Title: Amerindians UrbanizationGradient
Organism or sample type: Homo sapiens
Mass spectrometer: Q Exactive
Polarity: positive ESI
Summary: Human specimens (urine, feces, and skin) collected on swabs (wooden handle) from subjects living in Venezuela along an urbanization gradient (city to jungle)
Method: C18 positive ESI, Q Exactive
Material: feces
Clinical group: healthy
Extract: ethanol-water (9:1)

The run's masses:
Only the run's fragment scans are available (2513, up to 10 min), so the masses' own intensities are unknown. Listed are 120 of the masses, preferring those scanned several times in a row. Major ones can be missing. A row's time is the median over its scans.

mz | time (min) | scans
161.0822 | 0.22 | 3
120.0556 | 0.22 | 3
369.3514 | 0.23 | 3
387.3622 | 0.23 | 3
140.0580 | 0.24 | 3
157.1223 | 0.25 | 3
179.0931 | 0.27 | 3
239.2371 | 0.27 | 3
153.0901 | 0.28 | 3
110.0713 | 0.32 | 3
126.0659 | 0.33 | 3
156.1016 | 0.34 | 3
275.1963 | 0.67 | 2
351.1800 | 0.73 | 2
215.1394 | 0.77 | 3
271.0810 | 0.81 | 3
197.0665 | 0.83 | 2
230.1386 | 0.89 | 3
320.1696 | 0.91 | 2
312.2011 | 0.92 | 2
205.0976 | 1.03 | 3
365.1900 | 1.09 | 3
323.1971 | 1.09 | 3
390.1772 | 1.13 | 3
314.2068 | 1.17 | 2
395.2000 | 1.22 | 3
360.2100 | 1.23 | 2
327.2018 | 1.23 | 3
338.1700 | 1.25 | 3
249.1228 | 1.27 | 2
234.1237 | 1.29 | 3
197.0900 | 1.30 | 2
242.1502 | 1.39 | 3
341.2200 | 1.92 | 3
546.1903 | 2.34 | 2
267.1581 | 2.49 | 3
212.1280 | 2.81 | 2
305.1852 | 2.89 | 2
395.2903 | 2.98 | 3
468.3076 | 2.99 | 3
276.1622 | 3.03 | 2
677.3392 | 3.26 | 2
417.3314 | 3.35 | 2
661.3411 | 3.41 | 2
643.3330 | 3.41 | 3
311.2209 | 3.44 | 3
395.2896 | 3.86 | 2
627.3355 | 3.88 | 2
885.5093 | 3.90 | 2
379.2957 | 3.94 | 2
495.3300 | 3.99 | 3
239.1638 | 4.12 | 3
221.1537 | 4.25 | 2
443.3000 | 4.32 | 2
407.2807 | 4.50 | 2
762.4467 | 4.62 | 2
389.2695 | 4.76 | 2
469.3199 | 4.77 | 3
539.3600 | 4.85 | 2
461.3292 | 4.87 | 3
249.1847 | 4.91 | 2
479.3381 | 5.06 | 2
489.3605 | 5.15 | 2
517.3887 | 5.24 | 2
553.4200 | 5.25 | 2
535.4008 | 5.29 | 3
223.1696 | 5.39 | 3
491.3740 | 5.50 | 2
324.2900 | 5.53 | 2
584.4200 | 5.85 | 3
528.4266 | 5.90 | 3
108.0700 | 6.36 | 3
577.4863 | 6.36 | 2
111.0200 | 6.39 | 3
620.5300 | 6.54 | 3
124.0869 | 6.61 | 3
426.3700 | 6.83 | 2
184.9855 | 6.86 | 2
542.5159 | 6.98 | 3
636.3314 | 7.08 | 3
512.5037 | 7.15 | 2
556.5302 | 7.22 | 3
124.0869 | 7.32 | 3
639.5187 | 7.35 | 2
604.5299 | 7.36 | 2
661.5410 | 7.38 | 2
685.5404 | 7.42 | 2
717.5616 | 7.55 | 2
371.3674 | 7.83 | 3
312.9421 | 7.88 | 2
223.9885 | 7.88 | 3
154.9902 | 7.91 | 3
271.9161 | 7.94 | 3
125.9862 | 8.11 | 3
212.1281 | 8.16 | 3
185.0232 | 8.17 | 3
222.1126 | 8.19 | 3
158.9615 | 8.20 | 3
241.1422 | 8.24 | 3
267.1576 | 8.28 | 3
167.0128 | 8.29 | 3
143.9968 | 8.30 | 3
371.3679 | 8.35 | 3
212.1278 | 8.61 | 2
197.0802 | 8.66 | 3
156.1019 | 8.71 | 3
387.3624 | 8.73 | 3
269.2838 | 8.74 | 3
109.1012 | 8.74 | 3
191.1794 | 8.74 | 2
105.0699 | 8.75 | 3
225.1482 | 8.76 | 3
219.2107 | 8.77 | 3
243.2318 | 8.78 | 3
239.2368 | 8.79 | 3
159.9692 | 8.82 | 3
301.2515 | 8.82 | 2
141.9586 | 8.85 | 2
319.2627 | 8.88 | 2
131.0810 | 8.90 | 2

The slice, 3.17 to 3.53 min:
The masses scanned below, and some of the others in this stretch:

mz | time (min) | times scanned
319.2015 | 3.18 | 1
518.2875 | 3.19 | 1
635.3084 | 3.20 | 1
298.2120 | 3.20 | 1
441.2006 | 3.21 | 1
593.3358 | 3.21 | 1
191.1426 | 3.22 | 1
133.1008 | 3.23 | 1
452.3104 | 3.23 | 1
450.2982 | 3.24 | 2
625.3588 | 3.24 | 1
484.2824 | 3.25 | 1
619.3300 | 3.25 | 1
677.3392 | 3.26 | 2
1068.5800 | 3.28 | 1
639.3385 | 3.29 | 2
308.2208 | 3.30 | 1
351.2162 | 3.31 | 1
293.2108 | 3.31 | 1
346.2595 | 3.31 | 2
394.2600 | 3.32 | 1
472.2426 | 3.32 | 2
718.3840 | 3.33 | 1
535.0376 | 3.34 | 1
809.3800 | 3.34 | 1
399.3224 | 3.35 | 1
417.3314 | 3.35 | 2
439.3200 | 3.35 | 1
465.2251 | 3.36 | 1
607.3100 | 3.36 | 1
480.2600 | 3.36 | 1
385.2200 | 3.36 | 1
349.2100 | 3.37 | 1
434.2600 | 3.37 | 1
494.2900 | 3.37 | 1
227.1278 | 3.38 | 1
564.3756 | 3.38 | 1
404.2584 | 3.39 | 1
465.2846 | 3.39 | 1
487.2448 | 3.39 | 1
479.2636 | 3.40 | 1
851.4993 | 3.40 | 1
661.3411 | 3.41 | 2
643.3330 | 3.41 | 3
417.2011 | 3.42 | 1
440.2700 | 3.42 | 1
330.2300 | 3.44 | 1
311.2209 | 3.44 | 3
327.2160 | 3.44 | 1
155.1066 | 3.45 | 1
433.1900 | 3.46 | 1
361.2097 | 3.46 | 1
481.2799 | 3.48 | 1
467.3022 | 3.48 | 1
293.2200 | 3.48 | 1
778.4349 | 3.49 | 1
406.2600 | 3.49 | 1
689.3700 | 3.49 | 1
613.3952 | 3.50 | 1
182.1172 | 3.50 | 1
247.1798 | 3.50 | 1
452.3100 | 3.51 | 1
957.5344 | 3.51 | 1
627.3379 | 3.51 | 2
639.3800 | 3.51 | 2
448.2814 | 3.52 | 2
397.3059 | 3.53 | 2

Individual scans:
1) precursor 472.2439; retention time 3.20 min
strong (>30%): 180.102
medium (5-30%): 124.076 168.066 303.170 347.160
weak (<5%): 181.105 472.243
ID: Ion C25H34N3O6+, likely [M+H]+ of C25H33N3O6; structure open. A better scan would help confirm this.
Peak assignments: 472.243 precursor; 347.160 C18H23N2O5+; 303.170 C17H23N2O3+; 180.102 C10H14NO2+; 168.066 C8H10NO3+; 124.076 C7H10NO+

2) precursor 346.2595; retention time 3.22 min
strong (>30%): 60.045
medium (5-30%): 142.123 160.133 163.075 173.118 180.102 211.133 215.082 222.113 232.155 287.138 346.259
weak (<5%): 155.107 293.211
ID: Tentative composition C18H36NO5+. A better scan would help confirm this.
Peak assignments: 346.259 precursor; 293.211 C18H29O3+; 232.155 C11H22NO4+; 180.102 C10H14NO2+; 173.118 C9H17O3+; 163.075 C10H11O2+; 160.133 C8H18NO2+; 155.107 C9H15O2+

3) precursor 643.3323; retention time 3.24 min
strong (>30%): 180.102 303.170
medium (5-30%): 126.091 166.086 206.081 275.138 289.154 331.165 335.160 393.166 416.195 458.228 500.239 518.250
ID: Tentative composition C28H47N6O11+. The call may need more than this one scan.
Peak assignments: 518.250 C26H36N3O8+; 416.195 C22H28N2O6+•; 393.166 C19H25N2O7+; 303.170 C17H23N2O3+; 289.154 C16H21N2O3+; 275.138 C15H19N2O3+; 206.081 C11H12NO3+; 180.102 C10H14NO2+; 166.086 C9H12NO2+; 126.091 C7H12NO+

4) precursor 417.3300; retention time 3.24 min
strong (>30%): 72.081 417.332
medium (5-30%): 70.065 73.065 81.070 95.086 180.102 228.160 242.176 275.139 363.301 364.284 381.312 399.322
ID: Ion C22H45N2O5+, likely [M+H]+ of C22H44N2O5; structure open.
Peak assignments: 417.332 precursor; 399.322 C22H43N2O4+; 381.312 C22H41N2O3+; 364.284 C22H38NO3+; 363.301 C22H39N2O2+; 242.176 C13H24NO3+; 228.160 C12H22NO3+; 180.102 C10H14NO2+; 95.086 C7H11+; 81.070 C6H9+; 73.065 C4H9O+; 72.081 C4H10N+; 70.065 C4H8N+

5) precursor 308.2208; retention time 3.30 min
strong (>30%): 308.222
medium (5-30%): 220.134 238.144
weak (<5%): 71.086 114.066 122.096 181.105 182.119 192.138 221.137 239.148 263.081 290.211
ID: Tentative composition C18H30NO3+.
Peak assignments: 308.222 precursor; 290.211 C18H28NO2+; 238.144 C13H20NO3+; 220.134 C13H18NO2+; 192.138 C12H18NO+; 71.086 C5H11+

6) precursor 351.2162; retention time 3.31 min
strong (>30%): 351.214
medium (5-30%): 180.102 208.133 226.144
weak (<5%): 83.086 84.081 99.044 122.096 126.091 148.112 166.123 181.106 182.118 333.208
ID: Neutral losses: H2O to 333.208. By mass alone: 148.112 C10H14N+, 122.096 C8H12N+, 84.081 C5H10N+, 83.086 C6H11+. Possible markers: 84.081 (lysine or pipecolate immonium).

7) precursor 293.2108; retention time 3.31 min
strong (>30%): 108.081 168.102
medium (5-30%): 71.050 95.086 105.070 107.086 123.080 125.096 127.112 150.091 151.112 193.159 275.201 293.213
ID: Ion C18H29O3+, likely [M+H]+ of C18H28O3; structure open. Some main peaks are unassigned, so the spectrum may be mixed.

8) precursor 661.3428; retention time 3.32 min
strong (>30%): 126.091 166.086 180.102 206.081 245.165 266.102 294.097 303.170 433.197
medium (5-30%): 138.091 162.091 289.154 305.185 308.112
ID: Tentative composition C33H49N4O10+.
Peak assignments: 433.197 C22H29N2O7+; 308.112 C15H18NO6+; 305.185 C17H25N2O3+; 303.170 C17H23N2O3+; 294.097 C14H16NO6+; 289.154 C16H21N2O3+; 266.102 C13H16NO5+; 245.165 C15H21N2O+; 206.081 C11H12NO3+; 180.102 C10H14NO2+; 166.086 C9H12NO2+; 162.091 C10H12NO+; 138.091 C8H12NO+; 126.091 C7H12NO+

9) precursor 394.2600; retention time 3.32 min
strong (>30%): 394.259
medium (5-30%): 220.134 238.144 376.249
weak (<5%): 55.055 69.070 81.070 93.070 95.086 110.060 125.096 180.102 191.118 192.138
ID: Tentative composition C22H36NO5+.
Peak assignments: 394.259 precursor; 376.249 C22H34NO4+; 238.144 C13H20NO3+; 220.134 C13H18NO2+; 192.138 C12H18NO+; 180.102 C10H14NO2+; 125.096 C8H13O+; 110.060 C6H8NO+; 95.086 C7H11+; 93.070 C7H9+; 81.070 C6H9+; 69.070 C5H9+; 55.055 C4H7+

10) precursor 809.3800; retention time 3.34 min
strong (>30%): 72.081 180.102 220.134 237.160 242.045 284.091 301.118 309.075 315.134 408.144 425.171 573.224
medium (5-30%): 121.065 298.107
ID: By mass alone: 72.081 C4H10N+.

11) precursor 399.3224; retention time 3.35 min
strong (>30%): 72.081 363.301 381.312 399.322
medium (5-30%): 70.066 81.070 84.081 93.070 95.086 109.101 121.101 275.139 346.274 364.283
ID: Comes out with scan 4, and the two masses fit one molecule, C22H44N2O5, as [M+H]+ there and [M+H-H2O]+ here. So this ion is probably C22H43N2O4+.
Peak assignments: 399.322 precursor; 381.312 C22H41N2O3+; 364.283 C22H38NO3+; 363.301 C22H39N2O2+; 346.274 C22H36NO2+; 109.101 C8H13+; 95.086 C7H11+; 93.070 C7H9+; 84.081 C5H10N+; 81.070 C6H9+; 72.081 C4H10N+; 70.066 C4H8N+

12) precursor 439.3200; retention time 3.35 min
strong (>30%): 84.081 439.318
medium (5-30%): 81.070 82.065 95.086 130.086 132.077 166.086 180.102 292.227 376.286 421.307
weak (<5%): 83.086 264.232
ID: By mass alone: 95.086 C7H11+, 84.081 C5H10N+, 83.086 C6H11+, 82.065 C5H8N+, 81.070 C6H9+. Possible markers: 84.081 (lysine or pipecolate immonium).

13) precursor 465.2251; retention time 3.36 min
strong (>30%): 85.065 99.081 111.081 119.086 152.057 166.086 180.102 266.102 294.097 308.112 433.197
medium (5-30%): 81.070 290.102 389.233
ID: By mass alone: 119.086 C9H11+, 81.070 C6H9+.

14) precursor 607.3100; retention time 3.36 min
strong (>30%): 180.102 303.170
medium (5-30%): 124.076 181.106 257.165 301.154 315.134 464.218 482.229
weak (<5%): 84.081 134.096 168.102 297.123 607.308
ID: Tentative composition C33H43N4O7+.
Peak assignments: 607.308 precursor; 482.229 C26H32N3O6+; 464.218 C26H30N3O5+; 315.134 C17H19N2O4+; 303.170 C17H23N2O3+; 301.154 C17H21N2O3+; 297.123 C17H17N2O3+; 257.165 C16H21N2O+; 180.102 C10H14NO2+; 168.102 C9H14NO2+; 134.096 C9H12N+; 124.076 C7H10NO+

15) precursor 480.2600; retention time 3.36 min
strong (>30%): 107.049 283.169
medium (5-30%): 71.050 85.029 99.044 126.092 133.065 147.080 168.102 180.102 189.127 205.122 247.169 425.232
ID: Composition C25H38NO8+; not identified further.
Peak assignments: 283.169 C19H23O2+; 247.169 C16H23O2+; 205.122 C13H17O2+; 189.127 C13H17O+; 180.102 C10H14NO2+; 168.102 C9H14NO2+; 147.080 C10H11O+; 133.065 C9H9O+; 107.049 C7H7O+; 99.044 C5H7O2+; 85.029 C4H5O2+; 71.050 C4H7O+

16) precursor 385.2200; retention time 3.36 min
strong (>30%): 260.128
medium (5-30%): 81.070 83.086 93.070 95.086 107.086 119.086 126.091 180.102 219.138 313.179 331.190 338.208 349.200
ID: Neutral losses: 2 H2O to 349.200, 3 H2O to 331.190. By mass alone: 119.086 C9H11+, 107.086 C8H11+, 95.086 C7H11+, 93.070 C7H9+, 83.086 C6H11+, 81.070 C6H9+.

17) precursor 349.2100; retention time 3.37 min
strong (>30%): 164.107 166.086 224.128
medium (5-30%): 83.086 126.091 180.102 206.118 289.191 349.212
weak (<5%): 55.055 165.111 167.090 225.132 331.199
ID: Ion C19H29N2O4+, likely [M+H]+ of C19H28N2O4; structure open.
Peak assignments: 349.212 precursor; 289.191 C17H25N2O2+; 224.128 C12H18NO3+; 206.118 C12H16NO2+; 180.102 C10H14NO2+; 166.086 C9H12NO2+; 164.107 C10H14NO+; 126.091 C7H12NO+; 83.086 C6H11+

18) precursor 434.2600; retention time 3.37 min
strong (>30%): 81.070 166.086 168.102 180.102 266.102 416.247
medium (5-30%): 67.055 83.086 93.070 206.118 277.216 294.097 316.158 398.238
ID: Ion C21H40NO6S+, likely [M+H]+ of C21H39NO6S; structure open. A better scan would help confirm this.
Peak assignments: 416.247 C21H38NO5S+; 398.238 C21H36NO4S+; 316.158 C15H26NO4S+; 277.216 C18H29O2+; 206.118 C12H16NO2+; 180.102 C10H14NO2+; 168.102 C9H14NO2+; 166.086 C9H12NO2+; 93.070 C7H9+; 83.086 C6H11+; 81.070 C6H9+; 67.055 C5H7+

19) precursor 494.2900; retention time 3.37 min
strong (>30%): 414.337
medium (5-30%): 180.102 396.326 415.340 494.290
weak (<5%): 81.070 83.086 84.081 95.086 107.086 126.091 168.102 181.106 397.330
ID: Tentative composition C27H44NO5S+.
Peak assignments: 494.290 precursor; 414.337 C27H44NO2+; 396.326 C27H42NO+; 180.102 C10H14NO2+

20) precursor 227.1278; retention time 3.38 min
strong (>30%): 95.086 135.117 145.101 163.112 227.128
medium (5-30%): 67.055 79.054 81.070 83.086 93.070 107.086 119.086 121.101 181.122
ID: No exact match. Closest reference: Dodecanedioic acid, O=C(O)CCCCCCCCCCC(=O)O ([M+H]+ 231.1591), shifted by -4.0313 (-H4). 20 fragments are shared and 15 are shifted. Likely C12H18O4, observed as [M+H]+. Probably four fewer hydrogens (two more double bonds or rings); the site is not known. The link is tentative.
Peak assignments: 227.128 precursor; 181.122 C11H17O2+; 163.112 C11H15O+; 145.101 C11H13+; 135.117 C10H15+; 119.086 C9H11+; 107.086 C8H11+; 95.086 C7H11+; 93.070 C7H9+; 83.086 C6H11+; 81.070 C6H9+; 79.054 C6H7+; 67.055 C5H7+

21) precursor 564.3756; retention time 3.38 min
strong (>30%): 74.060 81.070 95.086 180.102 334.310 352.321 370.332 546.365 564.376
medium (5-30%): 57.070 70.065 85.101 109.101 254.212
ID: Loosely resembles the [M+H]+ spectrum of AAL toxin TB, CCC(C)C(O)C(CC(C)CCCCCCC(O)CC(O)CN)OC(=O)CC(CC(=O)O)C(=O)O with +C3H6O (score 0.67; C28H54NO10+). Candidate ion formulas, none certain: C28H54NO10+, score 0.74. Top candidate: [M+H]+ of C28H53NO10. If C28H54NO10+: peaks explained: 546.365 C28H52NO9+, 370.332 C22H44NO3+, 352.321 C22H42NO2+, 334.310 C22H40NO+, 254.212 C15H28NO2+, 180.102 C10H14NO2+, 109.101 C8H13+, 95.086 C7H11+, 85.101 C6H13+, 81.070 C6H9+, 74.060 C3H8NO+, 70.065 C4H8N+, 57.070 C4H9+. Neutral losses: H2O to 546.365.

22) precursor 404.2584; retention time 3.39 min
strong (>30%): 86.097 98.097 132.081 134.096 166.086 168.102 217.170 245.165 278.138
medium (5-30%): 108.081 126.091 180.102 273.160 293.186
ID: By mass alone: 134.096 C9H12N+, 132.081 C9H10N+, 108.081 C7H10N+, 98.097 C6H12N+, 86.097 C5H12N+. Possible markers: 86.097 (leucine or isoleucine immonium).

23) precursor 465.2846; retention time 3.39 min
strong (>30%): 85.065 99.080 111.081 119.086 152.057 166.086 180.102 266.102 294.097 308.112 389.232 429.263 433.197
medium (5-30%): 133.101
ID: Composition C26H41O7+; not identified further.
Peak assignments: 429.263 C26H37O5+; 389.232 C23H33O5+; 119.086 C9H11+; 111.081 C7H11O+; 99.080 C6H11O+; 85.065 C5H9O+

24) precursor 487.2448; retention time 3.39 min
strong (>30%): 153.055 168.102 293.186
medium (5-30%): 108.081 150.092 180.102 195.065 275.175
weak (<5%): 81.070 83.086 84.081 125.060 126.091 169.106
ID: Tentative composition C26H40KO6+. Another ion of the same compound would help confirm this. Some main peaks are unassigned, so the spectrum may be mixed.

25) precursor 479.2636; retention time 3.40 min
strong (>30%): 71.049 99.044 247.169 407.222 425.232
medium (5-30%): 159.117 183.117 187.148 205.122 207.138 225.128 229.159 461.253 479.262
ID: Ion C26H39O8+, likely [M+H]+ of C26H38O8; structure open.
Peak assignments: 479.262 precursor; 461.253 C26H37O7+; 425.232 C26H33O5+; 407.222 C26H31O4+; 247.169 C16H23O2+; 229.159 C16H21O+; 225.128 C16H17O+; 207.138 C13H19O2+; 205.122 C13H17O2+; 187.148 C14H19+; 183.117 C14H15+; 159.117 C12H15+; 99.044 C5H7O2+; 71.049 C4H7O+

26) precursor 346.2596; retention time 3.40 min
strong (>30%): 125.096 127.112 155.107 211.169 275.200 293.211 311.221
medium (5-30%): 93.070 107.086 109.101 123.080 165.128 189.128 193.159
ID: Ion C18H36NO5+, likely [M+NH4]+ of C18H32O5; structure open.
Peak assignments: 311.221 C18H31O4+; 293.211 C18H29O3+; 275.200 C18H27O2+; 211.169 C13H23O2+; 189.128 C13H17O+; 165.128 C11H17O+; 155.107 C9H15O2+; 127.112 C8H15O+; 125.096 C8H13O+; 123.080 C8H11O+; 109.101 C8H13+; 107.086 C8H11+; 93.070 C7H9+

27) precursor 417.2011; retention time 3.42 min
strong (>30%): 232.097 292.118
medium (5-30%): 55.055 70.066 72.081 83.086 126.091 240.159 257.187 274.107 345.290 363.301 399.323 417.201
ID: Ion C22H29N2O6+, likely [M+H]+ of C22H28N2O6; structure open. A better scan would help confirm this.
Peak assignments: 417.201 precursor; 292.118 C15H18NO5+; 274.107 C15H16NO4+; 240.159 C13H22NO3+; 232.097 C13H14NO3+; 126.091 C7H12NO+; 83.086 C6H11+; 72.081 C4H10N+; 70.066 C4H8N+; 55.055 C4H7+

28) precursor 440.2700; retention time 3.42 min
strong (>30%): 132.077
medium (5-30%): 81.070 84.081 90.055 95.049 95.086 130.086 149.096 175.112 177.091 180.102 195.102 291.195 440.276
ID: By mass alone: 95.086 C7H11+, 90.055 C3H8NO2+, 84.081 C5H10N+, 81.070 C6H9+.

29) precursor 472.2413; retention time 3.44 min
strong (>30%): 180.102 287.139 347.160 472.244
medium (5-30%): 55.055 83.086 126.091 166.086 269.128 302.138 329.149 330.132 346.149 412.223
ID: Ion C25H34N3O6+, likely [M+H]+ of C25H33N3O6; structure open.
Peak assignments: 472.244 precursor; 412.223 C23H30N3O4+; 347.160 C18H23N2O5+; 330.132 C18H20NO5+; 329.149 C18H21N2O4+; 302.138 C17H20NO4+; 287.139 C16H19N2O3+; 269.128 C16H17N2O2+; 180.102 C10H14NO2+; 166.086 C9H12NO2+; 126.091 C7H12NO+; 83.086 C6H11+; 55.055 C4H7+

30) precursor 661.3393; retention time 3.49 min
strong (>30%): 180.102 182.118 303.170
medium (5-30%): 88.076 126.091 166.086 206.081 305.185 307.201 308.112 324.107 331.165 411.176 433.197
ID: By mass alone: 88.076 C4H10NO+.

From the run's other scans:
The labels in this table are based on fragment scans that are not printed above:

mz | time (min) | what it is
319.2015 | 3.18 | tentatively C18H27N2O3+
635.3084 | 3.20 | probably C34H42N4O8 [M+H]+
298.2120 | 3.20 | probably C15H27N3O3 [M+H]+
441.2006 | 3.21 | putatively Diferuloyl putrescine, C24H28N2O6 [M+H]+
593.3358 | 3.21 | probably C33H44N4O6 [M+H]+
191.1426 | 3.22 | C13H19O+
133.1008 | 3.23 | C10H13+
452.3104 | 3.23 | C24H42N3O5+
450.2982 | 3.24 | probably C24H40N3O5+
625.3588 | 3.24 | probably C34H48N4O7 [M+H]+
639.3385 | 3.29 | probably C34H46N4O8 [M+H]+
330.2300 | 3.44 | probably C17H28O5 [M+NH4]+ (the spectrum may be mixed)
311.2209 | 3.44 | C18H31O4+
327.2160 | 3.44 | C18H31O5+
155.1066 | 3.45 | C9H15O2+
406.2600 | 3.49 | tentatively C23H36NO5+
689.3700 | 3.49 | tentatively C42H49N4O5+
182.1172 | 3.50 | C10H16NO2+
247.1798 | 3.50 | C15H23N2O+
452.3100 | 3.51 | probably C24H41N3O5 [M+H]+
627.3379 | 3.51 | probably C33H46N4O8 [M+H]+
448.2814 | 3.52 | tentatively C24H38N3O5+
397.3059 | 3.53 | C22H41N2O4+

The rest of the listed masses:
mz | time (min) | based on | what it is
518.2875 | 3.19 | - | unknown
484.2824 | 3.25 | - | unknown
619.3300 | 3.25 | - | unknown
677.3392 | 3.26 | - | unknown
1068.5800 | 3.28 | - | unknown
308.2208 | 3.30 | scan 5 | tentatively C18H30NO3+
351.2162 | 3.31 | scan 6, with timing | probably [M+Na]+ of the molecule that gives 346.2595 (C18H32O5)
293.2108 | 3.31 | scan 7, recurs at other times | probably C18H28O3 [M+H]+ (the spectrum may be mixed) (perhaps background, or a peak's tail)
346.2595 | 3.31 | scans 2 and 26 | probably C18H32O5 [M+NH4]+
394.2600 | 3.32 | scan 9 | tentatively C22H36NO5+
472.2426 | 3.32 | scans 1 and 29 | probably C25H33N3O6 [M+H]+
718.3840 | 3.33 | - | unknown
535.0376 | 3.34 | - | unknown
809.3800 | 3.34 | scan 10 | unknown
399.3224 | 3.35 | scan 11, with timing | probably [M+H-H2O]+ of the molecule that gives 417.3314 (C22H44N2O5)
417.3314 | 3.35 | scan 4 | probably C22H44N2O5 [M+H]+
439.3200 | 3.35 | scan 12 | unknown
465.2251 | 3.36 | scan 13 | unknown
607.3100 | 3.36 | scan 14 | tentatively C33H43N4O7+
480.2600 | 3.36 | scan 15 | C25H38NO8+
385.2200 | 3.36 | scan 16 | unknown
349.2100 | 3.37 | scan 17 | probably C19H28N2O4 [M+H]+
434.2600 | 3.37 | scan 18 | probably C21H39NO6S [M+H]+
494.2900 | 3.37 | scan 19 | tentatively C27H44NO5S+
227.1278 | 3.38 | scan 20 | probably C12H18O4 [M+H]+
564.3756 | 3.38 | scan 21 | unknown
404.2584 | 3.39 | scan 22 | unknown
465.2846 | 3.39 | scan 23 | C26H41O7+
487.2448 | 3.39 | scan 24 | tentatively C26H40KO6+ (the spectrum may be mixed)
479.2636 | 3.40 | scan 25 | probably C26H38O8 [M+H]+
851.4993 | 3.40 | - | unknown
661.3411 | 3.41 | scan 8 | tentatively C33H49N4O10+
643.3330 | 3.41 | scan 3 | tentatively C28H47N6O11+
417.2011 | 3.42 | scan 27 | probably C22H28N2O6 [M+H]+
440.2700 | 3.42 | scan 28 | unknown
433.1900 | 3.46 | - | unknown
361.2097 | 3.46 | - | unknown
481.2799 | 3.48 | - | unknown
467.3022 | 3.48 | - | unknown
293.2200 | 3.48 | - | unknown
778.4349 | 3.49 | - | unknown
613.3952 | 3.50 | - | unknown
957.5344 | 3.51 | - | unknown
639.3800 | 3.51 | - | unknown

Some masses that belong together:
- At 3.31 min, 2 masses probably come from one molecule, C18H32O5: 346.2595 [M+NH4]+ and 351.2162 [M+Na]+.
- At 3.35 min, 2 masses probably come from one molecule, C22H44N2O5: 417.3314 [M+H]+ and 399.3224 [M+H-H2O]+.